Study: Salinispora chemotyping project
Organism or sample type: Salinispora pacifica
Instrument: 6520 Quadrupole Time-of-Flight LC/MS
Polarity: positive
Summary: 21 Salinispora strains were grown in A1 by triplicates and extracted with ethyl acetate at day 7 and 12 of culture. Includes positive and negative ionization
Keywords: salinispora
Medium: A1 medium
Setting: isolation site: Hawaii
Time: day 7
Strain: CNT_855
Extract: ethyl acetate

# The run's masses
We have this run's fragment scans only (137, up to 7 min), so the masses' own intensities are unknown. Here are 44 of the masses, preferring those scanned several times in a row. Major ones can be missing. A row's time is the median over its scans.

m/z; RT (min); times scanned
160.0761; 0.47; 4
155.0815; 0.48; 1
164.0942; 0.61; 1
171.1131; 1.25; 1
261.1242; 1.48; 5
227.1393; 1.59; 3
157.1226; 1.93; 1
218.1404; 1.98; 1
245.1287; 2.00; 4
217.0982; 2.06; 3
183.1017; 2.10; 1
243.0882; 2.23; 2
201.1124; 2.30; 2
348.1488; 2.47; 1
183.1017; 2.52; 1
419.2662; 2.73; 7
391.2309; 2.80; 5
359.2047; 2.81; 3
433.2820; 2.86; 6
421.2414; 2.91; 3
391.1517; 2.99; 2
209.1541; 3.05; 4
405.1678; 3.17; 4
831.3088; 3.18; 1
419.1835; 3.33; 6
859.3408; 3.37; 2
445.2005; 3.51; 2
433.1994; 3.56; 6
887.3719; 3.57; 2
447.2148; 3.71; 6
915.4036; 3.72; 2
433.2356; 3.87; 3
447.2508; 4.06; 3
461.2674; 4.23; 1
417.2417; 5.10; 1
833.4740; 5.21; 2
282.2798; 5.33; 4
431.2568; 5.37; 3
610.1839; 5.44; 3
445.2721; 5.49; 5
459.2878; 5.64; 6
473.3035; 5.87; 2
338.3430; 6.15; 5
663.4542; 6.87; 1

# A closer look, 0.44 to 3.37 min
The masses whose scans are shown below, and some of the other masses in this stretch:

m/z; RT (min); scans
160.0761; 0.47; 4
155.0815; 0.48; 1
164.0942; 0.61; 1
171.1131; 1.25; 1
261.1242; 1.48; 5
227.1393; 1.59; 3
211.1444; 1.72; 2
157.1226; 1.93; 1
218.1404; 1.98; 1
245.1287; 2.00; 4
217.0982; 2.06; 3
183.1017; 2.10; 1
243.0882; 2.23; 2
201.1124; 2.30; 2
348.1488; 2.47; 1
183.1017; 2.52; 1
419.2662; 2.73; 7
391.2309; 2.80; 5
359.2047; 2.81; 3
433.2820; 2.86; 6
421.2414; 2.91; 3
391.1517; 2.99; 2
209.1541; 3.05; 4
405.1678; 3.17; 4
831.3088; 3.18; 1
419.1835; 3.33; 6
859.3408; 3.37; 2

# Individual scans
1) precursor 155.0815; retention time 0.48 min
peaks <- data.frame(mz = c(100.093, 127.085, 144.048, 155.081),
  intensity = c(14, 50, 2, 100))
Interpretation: C7H11N2O2+; most likely C7H10N2O2 as [M+H]+. No structure assigned.
Ranked candidates for C7H10N2O2 [M+H]+: 24% 3-propylidenepiperazine-2,5-dione, CCC=C1NC(=O)CNC1=O; 76% other

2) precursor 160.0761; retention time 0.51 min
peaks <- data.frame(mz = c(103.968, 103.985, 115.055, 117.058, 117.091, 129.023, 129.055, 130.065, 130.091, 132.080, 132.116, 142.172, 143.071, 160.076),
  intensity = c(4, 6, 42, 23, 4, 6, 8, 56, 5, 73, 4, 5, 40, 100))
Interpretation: Peaks explained: 132.080 C9H10N+, 130.065 C9H8N+, 115.055 C9H7+. Tentatively quinolin-4-ylmethanol, OCc1ccnc2ccccc12 (C10H9NO, [M+H]+). Class: Quinolines and derivatives.
Ranked candidates for C10H9NO [M+H]+: 57% quinolin-4-ylmethanol, OCc1ccnc2ccccc12; 43% other

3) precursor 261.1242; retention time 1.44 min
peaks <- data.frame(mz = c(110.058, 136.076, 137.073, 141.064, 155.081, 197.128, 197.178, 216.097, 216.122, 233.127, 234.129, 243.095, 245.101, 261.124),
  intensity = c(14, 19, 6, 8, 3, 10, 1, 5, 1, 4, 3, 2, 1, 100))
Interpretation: Assigned ions: 233.127 C13H17N2O2+, 155.081 C7H11N2O2+, 136.076 C8H10NO+. C14H17N2O3+; most likely C14H16N2O3 as [M+H]+. No structure assigned.

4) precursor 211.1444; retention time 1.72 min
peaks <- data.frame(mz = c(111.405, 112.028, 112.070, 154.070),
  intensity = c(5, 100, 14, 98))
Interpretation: C11H19N2O2+; most likely C11H18N2O2 as [M+H]+. No structure assigned. Much of the strong signal is not assigned to this ion.

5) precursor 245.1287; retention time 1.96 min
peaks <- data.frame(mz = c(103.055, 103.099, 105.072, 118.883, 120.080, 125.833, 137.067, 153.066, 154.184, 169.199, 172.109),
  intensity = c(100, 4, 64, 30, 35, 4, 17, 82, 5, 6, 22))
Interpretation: C14H17N2O2+; most likely C14H16N2O2 as [M+H]+. No structure assigned. This scan alone may not settle the call.
Ranked candidates for C14H16N2O2 [M+H]+: 47% cyclo(L-Phe-D-Pro), O=C1NC(Cc2ccccc2)C(=O)N2CCCC12; 53% other

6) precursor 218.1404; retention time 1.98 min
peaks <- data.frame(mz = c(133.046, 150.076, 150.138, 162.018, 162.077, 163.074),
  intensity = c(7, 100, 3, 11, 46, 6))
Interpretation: Ion formula C11H16N5+; adduct and structure open. This scan alone may not settle the call. Much of the strong signal is not assigned to this ion.

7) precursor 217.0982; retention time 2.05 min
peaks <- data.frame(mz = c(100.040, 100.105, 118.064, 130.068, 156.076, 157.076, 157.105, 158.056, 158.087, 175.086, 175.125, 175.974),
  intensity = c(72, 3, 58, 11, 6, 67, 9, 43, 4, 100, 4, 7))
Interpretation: Tentatively N-Acetyl-beta-oxotryptamine, CC(=O)NCC(=O)c1c[nH]c2ccccc12 (C12H12N2O2, [M+H]+). This scan alone may not settle the call.
Ranked candidates for C12H12N2O2 [M+H]+: 60% N-Acetyl-beta-oxotryptamine, CC(=O)NCC(=O)c1c[nH]c2ccccc12; 3% N-[(1S)-1-(1H-indol-3-yl)-2-oxoethyl]acetamide, CC(=O)NC(C=O)c1c[nH]c2ccccc12; 37% other

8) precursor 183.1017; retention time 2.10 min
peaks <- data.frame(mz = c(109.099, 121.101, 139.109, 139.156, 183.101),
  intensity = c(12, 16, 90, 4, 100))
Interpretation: C10H15O3+; most likely C10H14O3 as [M+H]+. No structure assigned.

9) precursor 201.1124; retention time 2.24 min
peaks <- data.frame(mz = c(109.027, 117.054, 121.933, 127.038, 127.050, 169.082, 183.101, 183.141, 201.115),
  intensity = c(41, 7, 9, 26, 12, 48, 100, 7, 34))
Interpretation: C10H17O4+; most likely C10H16O4 as [M+H]+. No structure assigned.
Ranked candidates for C10H16O4 [M+H]+: 20% diethyl 2-prop-2-enylpropanedioate, C=CCC(C(=O)OCC)C(=O)OCC; 80% other

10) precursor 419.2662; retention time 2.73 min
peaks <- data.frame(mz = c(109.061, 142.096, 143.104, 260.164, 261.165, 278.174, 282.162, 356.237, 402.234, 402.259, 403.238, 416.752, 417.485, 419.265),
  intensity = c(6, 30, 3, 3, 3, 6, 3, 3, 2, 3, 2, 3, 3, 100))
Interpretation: C22H35N4O4+; most likely C22H34N4O4 as [M+H]+. No structure assigned. This scan alone may not settle the call.

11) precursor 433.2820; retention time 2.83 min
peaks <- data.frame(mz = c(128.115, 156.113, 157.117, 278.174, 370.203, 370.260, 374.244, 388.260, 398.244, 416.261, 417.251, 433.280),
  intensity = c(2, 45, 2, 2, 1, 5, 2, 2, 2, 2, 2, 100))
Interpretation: Ion formula probably C23H37N4O4+.

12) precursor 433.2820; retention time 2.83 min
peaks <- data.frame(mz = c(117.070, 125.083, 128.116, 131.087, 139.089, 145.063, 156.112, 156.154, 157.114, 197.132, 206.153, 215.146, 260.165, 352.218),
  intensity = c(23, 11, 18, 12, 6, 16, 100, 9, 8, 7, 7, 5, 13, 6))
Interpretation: Ion formula probably C23H37N4O4+. This scan alone may not settle the call.

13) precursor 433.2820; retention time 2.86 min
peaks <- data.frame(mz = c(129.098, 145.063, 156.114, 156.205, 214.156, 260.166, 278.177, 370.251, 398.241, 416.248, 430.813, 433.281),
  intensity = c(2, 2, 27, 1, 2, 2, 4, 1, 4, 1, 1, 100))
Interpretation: Ion formula probably C23H37N4O4+. This scan alone may not settle the call.

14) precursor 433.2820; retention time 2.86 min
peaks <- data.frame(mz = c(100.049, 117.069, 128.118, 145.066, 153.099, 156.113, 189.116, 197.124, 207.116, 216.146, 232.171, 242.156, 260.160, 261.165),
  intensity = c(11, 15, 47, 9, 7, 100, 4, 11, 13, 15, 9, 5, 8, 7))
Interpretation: Ion formula probably C23H37N4O4+.
Ranked candidates for C23H36N4O4 [M+H]+: 17% COc1ccc(CC(=O)NC(N)=NC(CC(C)C)C(=O)NC2CCCCC2)cc1OC; 83% other

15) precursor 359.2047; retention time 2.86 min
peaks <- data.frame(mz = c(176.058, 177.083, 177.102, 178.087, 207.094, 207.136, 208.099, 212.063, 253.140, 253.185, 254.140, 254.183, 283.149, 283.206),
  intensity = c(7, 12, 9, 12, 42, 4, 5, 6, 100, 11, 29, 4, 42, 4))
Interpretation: Ion formula C14H27N6O5+; adduct and structure open. Class: Organonitrogen compounds. This scan alone may not settle the call.

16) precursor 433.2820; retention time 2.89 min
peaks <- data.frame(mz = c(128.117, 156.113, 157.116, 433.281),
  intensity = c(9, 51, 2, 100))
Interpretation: Ion formula probably C23H37N4O4+.

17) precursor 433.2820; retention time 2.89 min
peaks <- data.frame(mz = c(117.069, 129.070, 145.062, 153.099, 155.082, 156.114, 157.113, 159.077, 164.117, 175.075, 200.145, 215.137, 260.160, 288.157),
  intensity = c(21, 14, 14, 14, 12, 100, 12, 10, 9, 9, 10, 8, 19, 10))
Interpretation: Ion formula probably C23H37N4O4+. This scan alone may not settle the call.

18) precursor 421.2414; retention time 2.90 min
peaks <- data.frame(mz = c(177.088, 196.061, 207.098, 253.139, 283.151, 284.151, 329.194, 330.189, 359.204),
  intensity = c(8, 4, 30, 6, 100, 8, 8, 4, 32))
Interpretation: Fragment formulas: 359.204 C14H27N6O5+, 283.151 C10H23N2O7+, 253.139 C9H21N2O6+. [M+H]+ of C16H32N6O7, probably COCOCN(COC)c1nc(N(COC)COC)nc(N(COC)COC)n1. Class: Organonitrogen compounds.
Ranked candidates for C16H32N6O7 [M+H]+: 74% COCOCN(COC)c1nc(N(COC)COC)nc(N(COC)COC)n1; 26% other

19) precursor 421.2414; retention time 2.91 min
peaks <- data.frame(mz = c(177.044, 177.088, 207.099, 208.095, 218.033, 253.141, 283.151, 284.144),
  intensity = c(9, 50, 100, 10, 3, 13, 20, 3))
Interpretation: [M+H]+ of C16H32N6O7, probably COCOCN(COC)c1nc(N(COC)COC)nc(N(COC)COC)n1. Class: Organonitrogen compounds.
Ranked candidates for C16H32N6O7 [M+H]+: 73% COCOCN(COC)c1nc(N(COC)COC)nc(N(COC)COC)n1; 27% other

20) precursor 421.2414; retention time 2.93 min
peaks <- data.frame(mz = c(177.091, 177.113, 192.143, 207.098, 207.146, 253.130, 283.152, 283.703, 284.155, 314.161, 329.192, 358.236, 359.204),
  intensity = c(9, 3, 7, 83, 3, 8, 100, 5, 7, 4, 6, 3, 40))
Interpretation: [M+H]+ of C16H32N6O7, probably COCOCN(COC)c1nc(N(COC)COC)nc(N(COC)COC)n1. Class: Organonitrogen compounds.
Ranked candidates for C16H32N6O7 [M+H]+: 73% COCOCN(COC)c1nc(N(COC)COC)nc(N(COC)COC)n1; 27% other

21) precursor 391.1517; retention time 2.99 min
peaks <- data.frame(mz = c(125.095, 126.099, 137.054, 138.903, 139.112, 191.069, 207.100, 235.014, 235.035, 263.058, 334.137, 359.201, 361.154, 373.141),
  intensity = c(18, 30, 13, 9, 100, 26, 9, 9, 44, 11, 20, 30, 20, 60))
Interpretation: Mass differences fit H2O to 373.141. Fragments with one fitting formula: 139.112 C9H15O+.

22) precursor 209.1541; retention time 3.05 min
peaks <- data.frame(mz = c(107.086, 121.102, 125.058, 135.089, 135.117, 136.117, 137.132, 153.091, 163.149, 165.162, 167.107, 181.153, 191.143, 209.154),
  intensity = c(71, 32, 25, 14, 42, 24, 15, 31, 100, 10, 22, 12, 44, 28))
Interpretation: Assigned product ions: 191.143 C13H19O+, 135.117 C10H15+, 107.086 C8H11+. C13H21O2+; most likely C13H20O2 as [M+H]+. No structure assigned.

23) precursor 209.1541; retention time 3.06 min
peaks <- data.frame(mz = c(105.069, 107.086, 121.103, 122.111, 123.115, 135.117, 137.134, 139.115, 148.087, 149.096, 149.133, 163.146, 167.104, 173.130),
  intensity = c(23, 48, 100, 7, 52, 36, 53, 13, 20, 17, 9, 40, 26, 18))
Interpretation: Ion formula C13H21O2+; adduct and structure open. Much of the strong signal is not assigned to this ion.

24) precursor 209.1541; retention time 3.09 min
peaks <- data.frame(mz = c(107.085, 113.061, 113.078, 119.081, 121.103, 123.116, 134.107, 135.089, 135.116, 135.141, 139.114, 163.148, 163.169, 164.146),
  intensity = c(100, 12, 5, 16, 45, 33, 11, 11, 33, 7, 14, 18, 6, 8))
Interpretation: Fragment formulas: 135.116 C10H15+, 107.085 C8H11+. C13H21O2+; most likely C13H20O2 as [M+H]+. No structure assigned.

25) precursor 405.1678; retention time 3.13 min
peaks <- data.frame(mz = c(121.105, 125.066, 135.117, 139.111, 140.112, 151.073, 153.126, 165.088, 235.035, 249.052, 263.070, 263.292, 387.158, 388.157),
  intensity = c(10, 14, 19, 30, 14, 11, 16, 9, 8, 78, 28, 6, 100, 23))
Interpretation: Tentative formulas, best first: C23H26NaO5+ 0.19. Fragments with one fitting formula: 135.117 C10H15+.

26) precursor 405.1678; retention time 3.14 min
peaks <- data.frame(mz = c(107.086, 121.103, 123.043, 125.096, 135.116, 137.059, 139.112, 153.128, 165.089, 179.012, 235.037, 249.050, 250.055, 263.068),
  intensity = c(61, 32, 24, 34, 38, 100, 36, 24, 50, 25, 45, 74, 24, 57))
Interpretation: Fragments with one fitting formula: 153.128 C10H17O+, 135.116 C10H15+, 107.086 C8H11+.

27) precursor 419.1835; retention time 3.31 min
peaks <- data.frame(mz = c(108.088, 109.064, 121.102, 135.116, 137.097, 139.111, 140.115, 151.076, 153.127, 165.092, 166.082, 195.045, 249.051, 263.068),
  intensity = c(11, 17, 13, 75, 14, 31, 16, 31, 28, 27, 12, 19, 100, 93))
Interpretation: Fragments with one fitting formula: 151.076 C9H11O2+, 137.097 C9H13O+, 121.102 C9H13+.

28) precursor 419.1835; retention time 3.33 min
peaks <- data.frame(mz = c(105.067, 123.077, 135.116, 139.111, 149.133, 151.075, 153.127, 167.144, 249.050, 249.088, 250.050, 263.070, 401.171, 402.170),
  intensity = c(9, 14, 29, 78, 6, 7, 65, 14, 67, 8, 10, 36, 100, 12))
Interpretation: Tentative formulas, best first: C24H28NaO5+ 0.21. Mass differences fit H2O to 401.171. Fragments with one fitting formula: 135.116 C10H15+.

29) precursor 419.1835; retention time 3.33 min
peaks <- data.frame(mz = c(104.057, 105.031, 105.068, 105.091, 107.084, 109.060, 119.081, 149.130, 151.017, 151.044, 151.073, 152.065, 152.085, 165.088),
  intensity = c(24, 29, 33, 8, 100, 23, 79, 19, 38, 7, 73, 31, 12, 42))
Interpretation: Fragments with one fitting formula: 119.081 C4H11N2O2+, 105.091 C5H13O2+.

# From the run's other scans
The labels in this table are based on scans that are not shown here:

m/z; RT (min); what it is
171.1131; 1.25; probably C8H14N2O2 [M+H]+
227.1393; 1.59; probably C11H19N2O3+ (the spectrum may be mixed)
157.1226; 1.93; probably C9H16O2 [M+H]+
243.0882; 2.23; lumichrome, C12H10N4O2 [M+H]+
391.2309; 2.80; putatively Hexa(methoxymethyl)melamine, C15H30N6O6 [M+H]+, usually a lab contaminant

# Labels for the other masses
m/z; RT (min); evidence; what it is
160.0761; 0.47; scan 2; tentatively quinolin-4-ylmethanol, C10H9NO [M+H]+
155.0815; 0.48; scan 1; probably C7H10N2O2 [M+H]+
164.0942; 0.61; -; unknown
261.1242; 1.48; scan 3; probably C14H16N2O3 [M+H]+
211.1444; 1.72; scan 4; probably C11H18N2O2 [M+H]+ (the spectrum may be mixed)
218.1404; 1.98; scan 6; probably C11H16N5+ (the spectrum may be mixed)
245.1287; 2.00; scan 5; probably C14H16N2O2 [M+H]+
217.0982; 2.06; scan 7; tentatively N-Acetyl-beta-oxotryptamine, C12H12N2O2 [M+H]+
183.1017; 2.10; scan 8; probably C10H14O3 [M+H]+
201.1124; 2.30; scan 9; probably C10H16O4 [M+H]+
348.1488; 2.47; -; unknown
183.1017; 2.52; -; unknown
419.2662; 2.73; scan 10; probably C22H34N4O4 [M+H]+
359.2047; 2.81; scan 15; probably C14H27N6O5+
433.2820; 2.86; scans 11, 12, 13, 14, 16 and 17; tentatively C23H37N4O4+
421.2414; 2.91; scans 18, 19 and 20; likely COCOCN(COC)c1nc(N(COC)COC)nc(N(COC)COC)n1, C16H32N6O7 [M+H]+, usually a lab contaminant
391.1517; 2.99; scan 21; unknown
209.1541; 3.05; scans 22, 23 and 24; probably C13H20O2 [M+H]+
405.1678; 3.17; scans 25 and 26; unknown
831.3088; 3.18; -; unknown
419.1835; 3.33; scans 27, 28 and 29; unknown
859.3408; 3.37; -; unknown